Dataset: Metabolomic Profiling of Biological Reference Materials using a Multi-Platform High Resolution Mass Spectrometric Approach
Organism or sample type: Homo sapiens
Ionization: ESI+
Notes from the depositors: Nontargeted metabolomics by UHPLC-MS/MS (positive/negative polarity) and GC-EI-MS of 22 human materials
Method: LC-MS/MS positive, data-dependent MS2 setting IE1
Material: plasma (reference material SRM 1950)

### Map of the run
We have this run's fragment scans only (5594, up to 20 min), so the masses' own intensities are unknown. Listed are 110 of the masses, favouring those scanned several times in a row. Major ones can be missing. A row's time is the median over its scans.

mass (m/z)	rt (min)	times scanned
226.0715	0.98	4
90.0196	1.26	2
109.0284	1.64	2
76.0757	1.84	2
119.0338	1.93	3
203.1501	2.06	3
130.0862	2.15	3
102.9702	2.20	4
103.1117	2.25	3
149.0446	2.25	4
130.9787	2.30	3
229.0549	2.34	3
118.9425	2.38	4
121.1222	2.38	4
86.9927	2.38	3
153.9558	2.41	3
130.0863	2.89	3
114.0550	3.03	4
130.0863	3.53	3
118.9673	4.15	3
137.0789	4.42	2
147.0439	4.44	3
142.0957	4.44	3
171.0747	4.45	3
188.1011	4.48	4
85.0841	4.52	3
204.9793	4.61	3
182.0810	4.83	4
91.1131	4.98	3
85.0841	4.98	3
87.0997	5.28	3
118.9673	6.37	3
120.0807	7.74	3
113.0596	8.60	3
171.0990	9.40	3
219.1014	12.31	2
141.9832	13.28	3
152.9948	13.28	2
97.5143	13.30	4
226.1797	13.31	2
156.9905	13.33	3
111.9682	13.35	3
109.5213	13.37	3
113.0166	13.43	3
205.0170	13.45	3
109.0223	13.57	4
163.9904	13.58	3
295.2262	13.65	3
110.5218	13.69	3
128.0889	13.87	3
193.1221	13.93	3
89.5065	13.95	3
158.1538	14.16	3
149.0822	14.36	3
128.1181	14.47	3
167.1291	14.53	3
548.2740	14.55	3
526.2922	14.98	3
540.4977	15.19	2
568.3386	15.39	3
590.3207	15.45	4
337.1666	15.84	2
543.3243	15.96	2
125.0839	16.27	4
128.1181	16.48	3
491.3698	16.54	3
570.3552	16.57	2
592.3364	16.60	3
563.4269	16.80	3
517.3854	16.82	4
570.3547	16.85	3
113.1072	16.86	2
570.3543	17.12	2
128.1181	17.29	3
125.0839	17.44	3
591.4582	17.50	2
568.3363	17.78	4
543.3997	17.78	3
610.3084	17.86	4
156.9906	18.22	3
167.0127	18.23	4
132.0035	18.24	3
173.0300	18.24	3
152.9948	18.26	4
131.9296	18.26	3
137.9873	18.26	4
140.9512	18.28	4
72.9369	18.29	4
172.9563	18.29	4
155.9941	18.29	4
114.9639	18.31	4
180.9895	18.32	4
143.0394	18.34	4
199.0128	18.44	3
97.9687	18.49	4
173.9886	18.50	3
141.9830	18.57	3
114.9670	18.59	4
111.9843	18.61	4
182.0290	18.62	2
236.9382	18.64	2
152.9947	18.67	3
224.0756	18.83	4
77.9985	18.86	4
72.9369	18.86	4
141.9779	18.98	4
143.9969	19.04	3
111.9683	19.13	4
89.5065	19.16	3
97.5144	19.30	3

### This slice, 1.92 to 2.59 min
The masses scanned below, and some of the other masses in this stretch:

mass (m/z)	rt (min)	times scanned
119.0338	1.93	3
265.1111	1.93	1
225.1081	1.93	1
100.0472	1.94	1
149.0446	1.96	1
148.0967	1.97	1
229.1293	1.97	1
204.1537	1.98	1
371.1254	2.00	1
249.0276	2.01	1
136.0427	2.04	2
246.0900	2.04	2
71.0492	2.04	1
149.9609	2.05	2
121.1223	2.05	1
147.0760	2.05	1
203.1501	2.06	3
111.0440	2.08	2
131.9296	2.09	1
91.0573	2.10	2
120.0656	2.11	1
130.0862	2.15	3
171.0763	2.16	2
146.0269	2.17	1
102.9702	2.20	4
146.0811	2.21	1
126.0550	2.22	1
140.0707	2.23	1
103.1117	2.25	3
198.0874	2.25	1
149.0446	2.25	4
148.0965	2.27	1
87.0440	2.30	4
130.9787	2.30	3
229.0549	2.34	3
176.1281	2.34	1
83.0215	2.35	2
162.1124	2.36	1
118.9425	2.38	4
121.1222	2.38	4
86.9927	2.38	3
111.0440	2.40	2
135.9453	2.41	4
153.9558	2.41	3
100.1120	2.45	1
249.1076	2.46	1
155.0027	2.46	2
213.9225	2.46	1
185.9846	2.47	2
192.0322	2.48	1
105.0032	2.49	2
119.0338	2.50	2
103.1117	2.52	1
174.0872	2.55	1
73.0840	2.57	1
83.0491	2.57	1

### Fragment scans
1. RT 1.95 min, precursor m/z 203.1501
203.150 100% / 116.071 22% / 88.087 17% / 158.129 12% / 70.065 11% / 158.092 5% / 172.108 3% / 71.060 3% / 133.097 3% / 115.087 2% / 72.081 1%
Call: [M+H]+ of C8H18N4O2; best candidate, uncertain: Symmetric dimethylarginine, CN=C(NC)NCCCC(N)C(=O)O. (p = 0.53). Likely class: Carboxylic acids and derivatives.
Possible structures for C8H18N4O2 [M+H]+ (probability):
Symmetric dimethylarginine, CN=C(NC)NCCCC(N)C(=O)O (0.53)
N,N-dimethylarginine, [H]N=C(NCCCC(N)C(=O)O)N(C)C (0.12)
something else (0.35)
Annotated peaks:
m/z 70.065 C4H8N+ (C4H11N3O2 lost)
m/z 71.060 C3H7N2+ (C5H12N2O2 lost)
m/z 72.081 C4H10N+ (C4H9N3O2 lost)
m/z 88.087 C3H10N3+ (C5H9NO2 lost)
m/z 115.087 C5H11N2O+ (C3H8N2O lost)
m/z 116.071 C5H10NO2+ (C3H9N3 lost)
m/z 133.097 C5H13N2O2+ (C3H6N2 lost)
m/z 158.092 C6H12N3O2+ (C2H7N lost)
m/z 158.129 C7H16N3O+ (CH3NO lost)
m/z 172.108 C7H14N3O2+ (CH5N lost)
m/z 203.150 precursor

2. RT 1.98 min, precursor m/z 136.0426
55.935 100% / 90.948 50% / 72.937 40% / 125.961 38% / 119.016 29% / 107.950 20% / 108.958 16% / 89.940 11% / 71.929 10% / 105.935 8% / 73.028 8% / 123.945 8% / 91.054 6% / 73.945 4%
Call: Composition C4H10NO2S+; not identified further. This scan alone may not settle the call. Much of the strong signal is not assigned to this ion.

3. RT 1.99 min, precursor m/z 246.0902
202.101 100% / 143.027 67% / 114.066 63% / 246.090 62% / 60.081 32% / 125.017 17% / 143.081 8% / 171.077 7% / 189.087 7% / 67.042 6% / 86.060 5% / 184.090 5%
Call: C9H16N3O3S+; most likely C9H16N3O3S as [M]+. No structure assigned. (p = 0.71).
Possible structures (probability):
C[N+](C)(C)C(C(=O)[O-])C(O)c1c[nH]c(=S)[nH]1 as [M]+ (0.18)
C[N+](C)(C)C(Cc1cnc(SO)[nH]1)C(=O)O as [M]+ (0.06)
something else (0.76)
Annotated peaks:
m/z 60.081 C3H10N+ (C6H6N2O3S lost)
m/z 86.060 C4H8NO+ (C5H8N2O2S lost)
m/z 114.066 C4H8N3O+ (C5H8O2S lost)
m/z 125.017 C5H5N2S+ (C4H11NO3 lost)
m/z 143.027 C5H7N2OS+ (C4H9NO2 lost)
m/z 143.081 C6H11N2O2+ (C3H5NOS lost)
m/z 171.077 C7H11N2O3+ (C2H5NS lost)
m/z 184.090 C8H14N3S+ (CH2O3 lost)
m/z 202.101 C8H16N3OS+ (CO2 lost)
m/z 246.090 precursor

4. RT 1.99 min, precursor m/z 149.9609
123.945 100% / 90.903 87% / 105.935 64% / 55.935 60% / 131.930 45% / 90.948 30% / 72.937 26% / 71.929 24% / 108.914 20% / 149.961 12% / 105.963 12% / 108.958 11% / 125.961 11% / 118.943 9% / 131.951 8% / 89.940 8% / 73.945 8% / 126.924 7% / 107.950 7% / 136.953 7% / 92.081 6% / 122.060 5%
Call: Likely inorganic or metal-containing ion. (p = 0.80)

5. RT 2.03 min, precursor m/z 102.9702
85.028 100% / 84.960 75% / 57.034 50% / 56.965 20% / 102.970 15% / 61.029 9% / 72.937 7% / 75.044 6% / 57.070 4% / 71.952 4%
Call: Likely inorganic or metal-containing ion. (p = 0.80)

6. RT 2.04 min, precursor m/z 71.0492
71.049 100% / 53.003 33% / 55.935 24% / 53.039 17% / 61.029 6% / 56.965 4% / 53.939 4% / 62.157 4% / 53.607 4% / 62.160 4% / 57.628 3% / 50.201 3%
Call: Tentative composition C4H7O+.

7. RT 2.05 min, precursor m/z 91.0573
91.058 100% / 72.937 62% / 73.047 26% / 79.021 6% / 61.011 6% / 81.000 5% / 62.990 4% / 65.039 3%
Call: Neutral losses: H2O to 73.047.

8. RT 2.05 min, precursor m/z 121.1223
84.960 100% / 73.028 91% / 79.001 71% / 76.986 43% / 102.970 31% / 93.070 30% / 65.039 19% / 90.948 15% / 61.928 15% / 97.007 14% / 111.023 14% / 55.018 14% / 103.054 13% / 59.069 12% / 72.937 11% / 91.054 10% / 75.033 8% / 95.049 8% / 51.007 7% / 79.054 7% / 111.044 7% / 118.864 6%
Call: Composition C6H17O2+; not identified further. Another ion of the same compound would help confirm this. Much of the strong signal is not assigned to this ion.

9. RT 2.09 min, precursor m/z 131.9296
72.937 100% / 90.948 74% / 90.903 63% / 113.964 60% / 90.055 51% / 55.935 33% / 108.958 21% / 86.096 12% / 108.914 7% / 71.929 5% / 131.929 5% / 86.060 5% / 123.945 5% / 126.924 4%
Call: Likely inorganic or metal-containing ion. (p = 0.80)

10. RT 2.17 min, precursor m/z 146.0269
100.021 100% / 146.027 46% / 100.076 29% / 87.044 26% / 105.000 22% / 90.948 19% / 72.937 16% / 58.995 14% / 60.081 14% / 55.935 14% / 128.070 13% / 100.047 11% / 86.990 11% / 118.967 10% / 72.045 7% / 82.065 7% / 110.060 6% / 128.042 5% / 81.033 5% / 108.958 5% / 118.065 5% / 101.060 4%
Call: C5H8NO2S+; most likely C5H7NO2S as [M+H]+. No structure assigned. (p = 0.82).
Annotated peaks:
m/z 58.995 C2H3S+ (C3H5NO2 lost)
m/z 72.045 C3H6NO+ (C2H2OS lost)
m/z 81.033 C5H5O+ (H3NOS lost)
m/z 82.065 C5H8N+ (O2S lost)
m/z 86.990 C3H3OS+ (C2H5NO lost)
m/z 87.044 C4H7O2+ (CHNS lost)
m/z 100.021 C4H6NS+ (CH2O2 lost)
m/z 105.000 C3H5O2S+ (C2H3N lost)
m/z 146.027 precursor

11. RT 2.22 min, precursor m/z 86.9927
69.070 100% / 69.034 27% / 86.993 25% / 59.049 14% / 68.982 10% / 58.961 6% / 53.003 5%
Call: Not annotated.

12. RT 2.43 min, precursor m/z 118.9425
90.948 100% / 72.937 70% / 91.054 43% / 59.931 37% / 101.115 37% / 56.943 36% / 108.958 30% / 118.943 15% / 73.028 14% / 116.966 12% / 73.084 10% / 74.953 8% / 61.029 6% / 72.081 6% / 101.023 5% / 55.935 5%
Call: Likely inorganic or metal-containing ion. (p = 0.80)

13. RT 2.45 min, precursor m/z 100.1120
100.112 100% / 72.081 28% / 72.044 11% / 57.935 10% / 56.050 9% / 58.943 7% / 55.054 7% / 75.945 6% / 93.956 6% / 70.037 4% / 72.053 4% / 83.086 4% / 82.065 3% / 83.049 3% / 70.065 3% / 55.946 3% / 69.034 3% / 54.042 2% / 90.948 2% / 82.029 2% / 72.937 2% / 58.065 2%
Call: C6H14N+; most likely C6H13N as [M+H]+. No structure assigned.

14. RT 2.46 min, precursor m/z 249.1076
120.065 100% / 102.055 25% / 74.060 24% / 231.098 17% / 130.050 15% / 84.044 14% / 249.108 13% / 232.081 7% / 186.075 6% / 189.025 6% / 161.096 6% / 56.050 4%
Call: Likely gamma-glutamylthreonine, CC(O)C(NC(=O)CCC(N)C(=O)O)C(=O)O (C9H16N2O6, [M+H]+). (p = 0.76). Likely class: Carboxylic acids and derivatives.
Possible structures for C9H16N2O6 [M+H]+ (probability):
gamma-glutamylthreonine, CC(O)C(NC(=O)CCC(N)C(=O)O)C(=O)O (0.76)
something else (0.24)
Annotated peaks:
m/z 56.050 C3H6N+ (C6H11NO6 lost)
m/z 74.060 C3H8NO+ (C6H9NO5 lost)
m/z 84.044 C4H6NO+ (C5H11NO5 lost)
m/z 102.055 C4H8NO2+ (C5H9NO4 lost)
m/z 120.065 C4H10NO3+ (C5H7NO3 lost)
m/z 130.050 C5H8NO3+ (C4H9NO3 lost)
m/z 186.075 C8H12NO4+ (CH5NO2 lost)
m/z 232.081 C9H14NO6+ (NH3 lost)
m/z 249.108 precursor

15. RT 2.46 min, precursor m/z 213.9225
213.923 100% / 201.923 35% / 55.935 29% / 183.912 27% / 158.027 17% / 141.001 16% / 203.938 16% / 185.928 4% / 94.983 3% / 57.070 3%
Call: Likely inorganic or metal-containing ion. (p = 0.80)

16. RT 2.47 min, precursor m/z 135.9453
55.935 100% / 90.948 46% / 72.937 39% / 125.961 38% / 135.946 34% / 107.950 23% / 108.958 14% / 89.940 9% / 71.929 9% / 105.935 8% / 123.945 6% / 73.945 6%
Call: Likely inorganic or metal-containing ion. (p = 0.80)

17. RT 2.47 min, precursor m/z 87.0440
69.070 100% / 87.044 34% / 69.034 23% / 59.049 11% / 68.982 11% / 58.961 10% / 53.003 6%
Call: Composition C4H7O2+; not identified further. This scan alone may not settle the call.

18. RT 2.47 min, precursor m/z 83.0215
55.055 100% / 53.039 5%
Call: Tentative composition CH4N2NaO+.

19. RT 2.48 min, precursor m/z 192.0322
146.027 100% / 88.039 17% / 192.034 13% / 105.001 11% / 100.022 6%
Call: C6H10NO4S+; most likely C6H9NO4S as [M+H]+. No structure assigned. (p = 0.98). Likely class: Carboxylic acids and derivatives.
Possible structures for C6H9NO4S [M+H]+ (probability):
2-methyl-1,3-thiazolidine-2,4-dicarboxylic acid, CC1(C(=O)O)NC(C(=O)O)CS1 (0.50)
2-(carboxymethyl)-1,3-thiazolidine-4-carboxylic acid, O=C(O)CC1NC(C(=O)O)CS1 (0.08)
2-methyl-1,3-thiazolidine-2,5-dicarboxylic acid, CC1(C(=O)O)NCC(C(=O)O)S1 (0.05)
thiomorpholine-3,5-dicarboxylic acid, O=C(O)C1CSCC(C(=O)O)N1 (0.04)
something else (0.33)
Annotated peaks:
m/z 88.039 C3H6NO2+ (C3H4O2S lost)
m/z 100.022 C4H6NS+ (C2H4O4 lost)
m/z 105.001 C3H5O2S+ (C3H5NO2 lost)
m/z 146.027 C5H8NO2S+ (CH2O2 lost)
m/z 192.034 precursor

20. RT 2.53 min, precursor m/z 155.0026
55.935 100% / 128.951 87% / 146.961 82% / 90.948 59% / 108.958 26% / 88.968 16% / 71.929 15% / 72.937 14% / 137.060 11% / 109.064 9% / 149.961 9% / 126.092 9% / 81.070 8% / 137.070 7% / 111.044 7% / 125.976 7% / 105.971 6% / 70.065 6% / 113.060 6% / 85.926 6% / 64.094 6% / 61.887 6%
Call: Likely inorganic or metal-containing ion. (p = 0.80)

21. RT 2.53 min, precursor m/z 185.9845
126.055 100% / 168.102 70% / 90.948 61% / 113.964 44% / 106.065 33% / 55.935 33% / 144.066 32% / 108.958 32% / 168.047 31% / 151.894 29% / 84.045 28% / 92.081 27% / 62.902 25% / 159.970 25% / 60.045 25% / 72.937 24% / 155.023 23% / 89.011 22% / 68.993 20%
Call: No confident match or formula.

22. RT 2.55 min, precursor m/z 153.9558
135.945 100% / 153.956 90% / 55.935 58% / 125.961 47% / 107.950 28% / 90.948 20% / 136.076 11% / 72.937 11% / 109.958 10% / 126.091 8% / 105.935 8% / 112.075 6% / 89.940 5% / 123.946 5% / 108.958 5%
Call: Probably not a sample metabolite as such: iron adduct ion, FeC2H5NO2Na+. (p = 0.97)

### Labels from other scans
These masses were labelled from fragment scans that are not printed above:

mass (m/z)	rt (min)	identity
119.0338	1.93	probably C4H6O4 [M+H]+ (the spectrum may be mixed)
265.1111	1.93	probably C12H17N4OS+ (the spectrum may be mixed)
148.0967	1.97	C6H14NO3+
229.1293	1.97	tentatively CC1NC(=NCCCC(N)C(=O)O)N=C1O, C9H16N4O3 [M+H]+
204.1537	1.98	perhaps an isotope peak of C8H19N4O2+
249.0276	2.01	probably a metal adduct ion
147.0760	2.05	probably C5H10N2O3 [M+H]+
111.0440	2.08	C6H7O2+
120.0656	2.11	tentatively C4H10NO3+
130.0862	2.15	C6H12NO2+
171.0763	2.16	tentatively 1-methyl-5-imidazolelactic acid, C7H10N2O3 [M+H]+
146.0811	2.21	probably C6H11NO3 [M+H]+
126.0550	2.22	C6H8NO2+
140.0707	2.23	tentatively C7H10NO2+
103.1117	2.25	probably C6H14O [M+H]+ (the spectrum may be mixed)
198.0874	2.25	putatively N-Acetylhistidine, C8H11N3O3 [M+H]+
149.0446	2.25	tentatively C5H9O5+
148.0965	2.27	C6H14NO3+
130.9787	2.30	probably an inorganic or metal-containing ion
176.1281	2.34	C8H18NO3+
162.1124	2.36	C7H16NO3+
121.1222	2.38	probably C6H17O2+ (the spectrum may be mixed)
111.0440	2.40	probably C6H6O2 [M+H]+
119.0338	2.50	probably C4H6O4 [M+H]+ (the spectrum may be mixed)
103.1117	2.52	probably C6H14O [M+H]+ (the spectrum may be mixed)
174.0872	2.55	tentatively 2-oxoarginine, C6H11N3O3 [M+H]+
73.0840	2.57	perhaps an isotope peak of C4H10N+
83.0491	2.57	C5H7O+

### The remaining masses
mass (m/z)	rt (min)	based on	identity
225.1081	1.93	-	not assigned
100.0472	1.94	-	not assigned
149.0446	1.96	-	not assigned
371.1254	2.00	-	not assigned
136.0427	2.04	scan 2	probably C4H10NO2S+ (the spectrum may be mixed)
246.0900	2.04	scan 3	probably C9H16N3O3S [M]+
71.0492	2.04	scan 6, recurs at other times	tentatively C4H7O+ (perhaps background, or a peak's tail)
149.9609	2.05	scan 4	probably an inorganic or metal-containing ion
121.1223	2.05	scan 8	probably C6H17O2+ (the spectrum may be mixed)
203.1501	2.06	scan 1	tentatively Symmetric dimethylarginine, C8H18N4O2 [M+H]+
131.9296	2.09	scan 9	probably an inorganic or metal-containing ion
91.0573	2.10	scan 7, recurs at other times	not assigned (perhaps background, or a peak's tail)
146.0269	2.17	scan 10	probably C5H7NO2S [M+H]+
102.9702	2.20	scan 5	probably an inorganic or metal-containing ion
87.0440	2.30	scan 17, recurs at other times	probably C4H7O2+ (perhaps background, or a peak's tail)
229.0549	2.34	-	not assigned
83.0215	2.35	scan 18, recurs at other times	tentatively CH4N2NaO+ (perhaps background, or a peak's tail)
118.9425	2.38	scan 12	probably an inorganic or metal-containing ion
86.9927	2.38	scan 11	not assigned
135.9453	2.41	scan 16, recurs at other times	probably an inorganic or metal-containing ion (perhaps background, or a peak's tail)
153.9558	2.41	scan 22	probably an iron adduct ion
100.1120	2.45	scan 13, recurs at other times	probably C6H13N [M+H]+ (perhaps background, or a peak's tail)
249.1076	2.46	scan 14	likely gamma-glutamylthreonine, C9H16N2O6 [M+H]+
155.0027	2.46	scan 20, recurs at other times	probably an inorganic or metal-containing ion (perhaps background, or a peak's tail)
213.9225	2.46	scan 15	probably an inorganic or metal-containing ion
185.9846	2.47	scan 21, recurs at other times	not assigned (perhaps background, or a peak's tail)
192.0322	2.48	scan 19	probably C6H9NO4S [M+H]+
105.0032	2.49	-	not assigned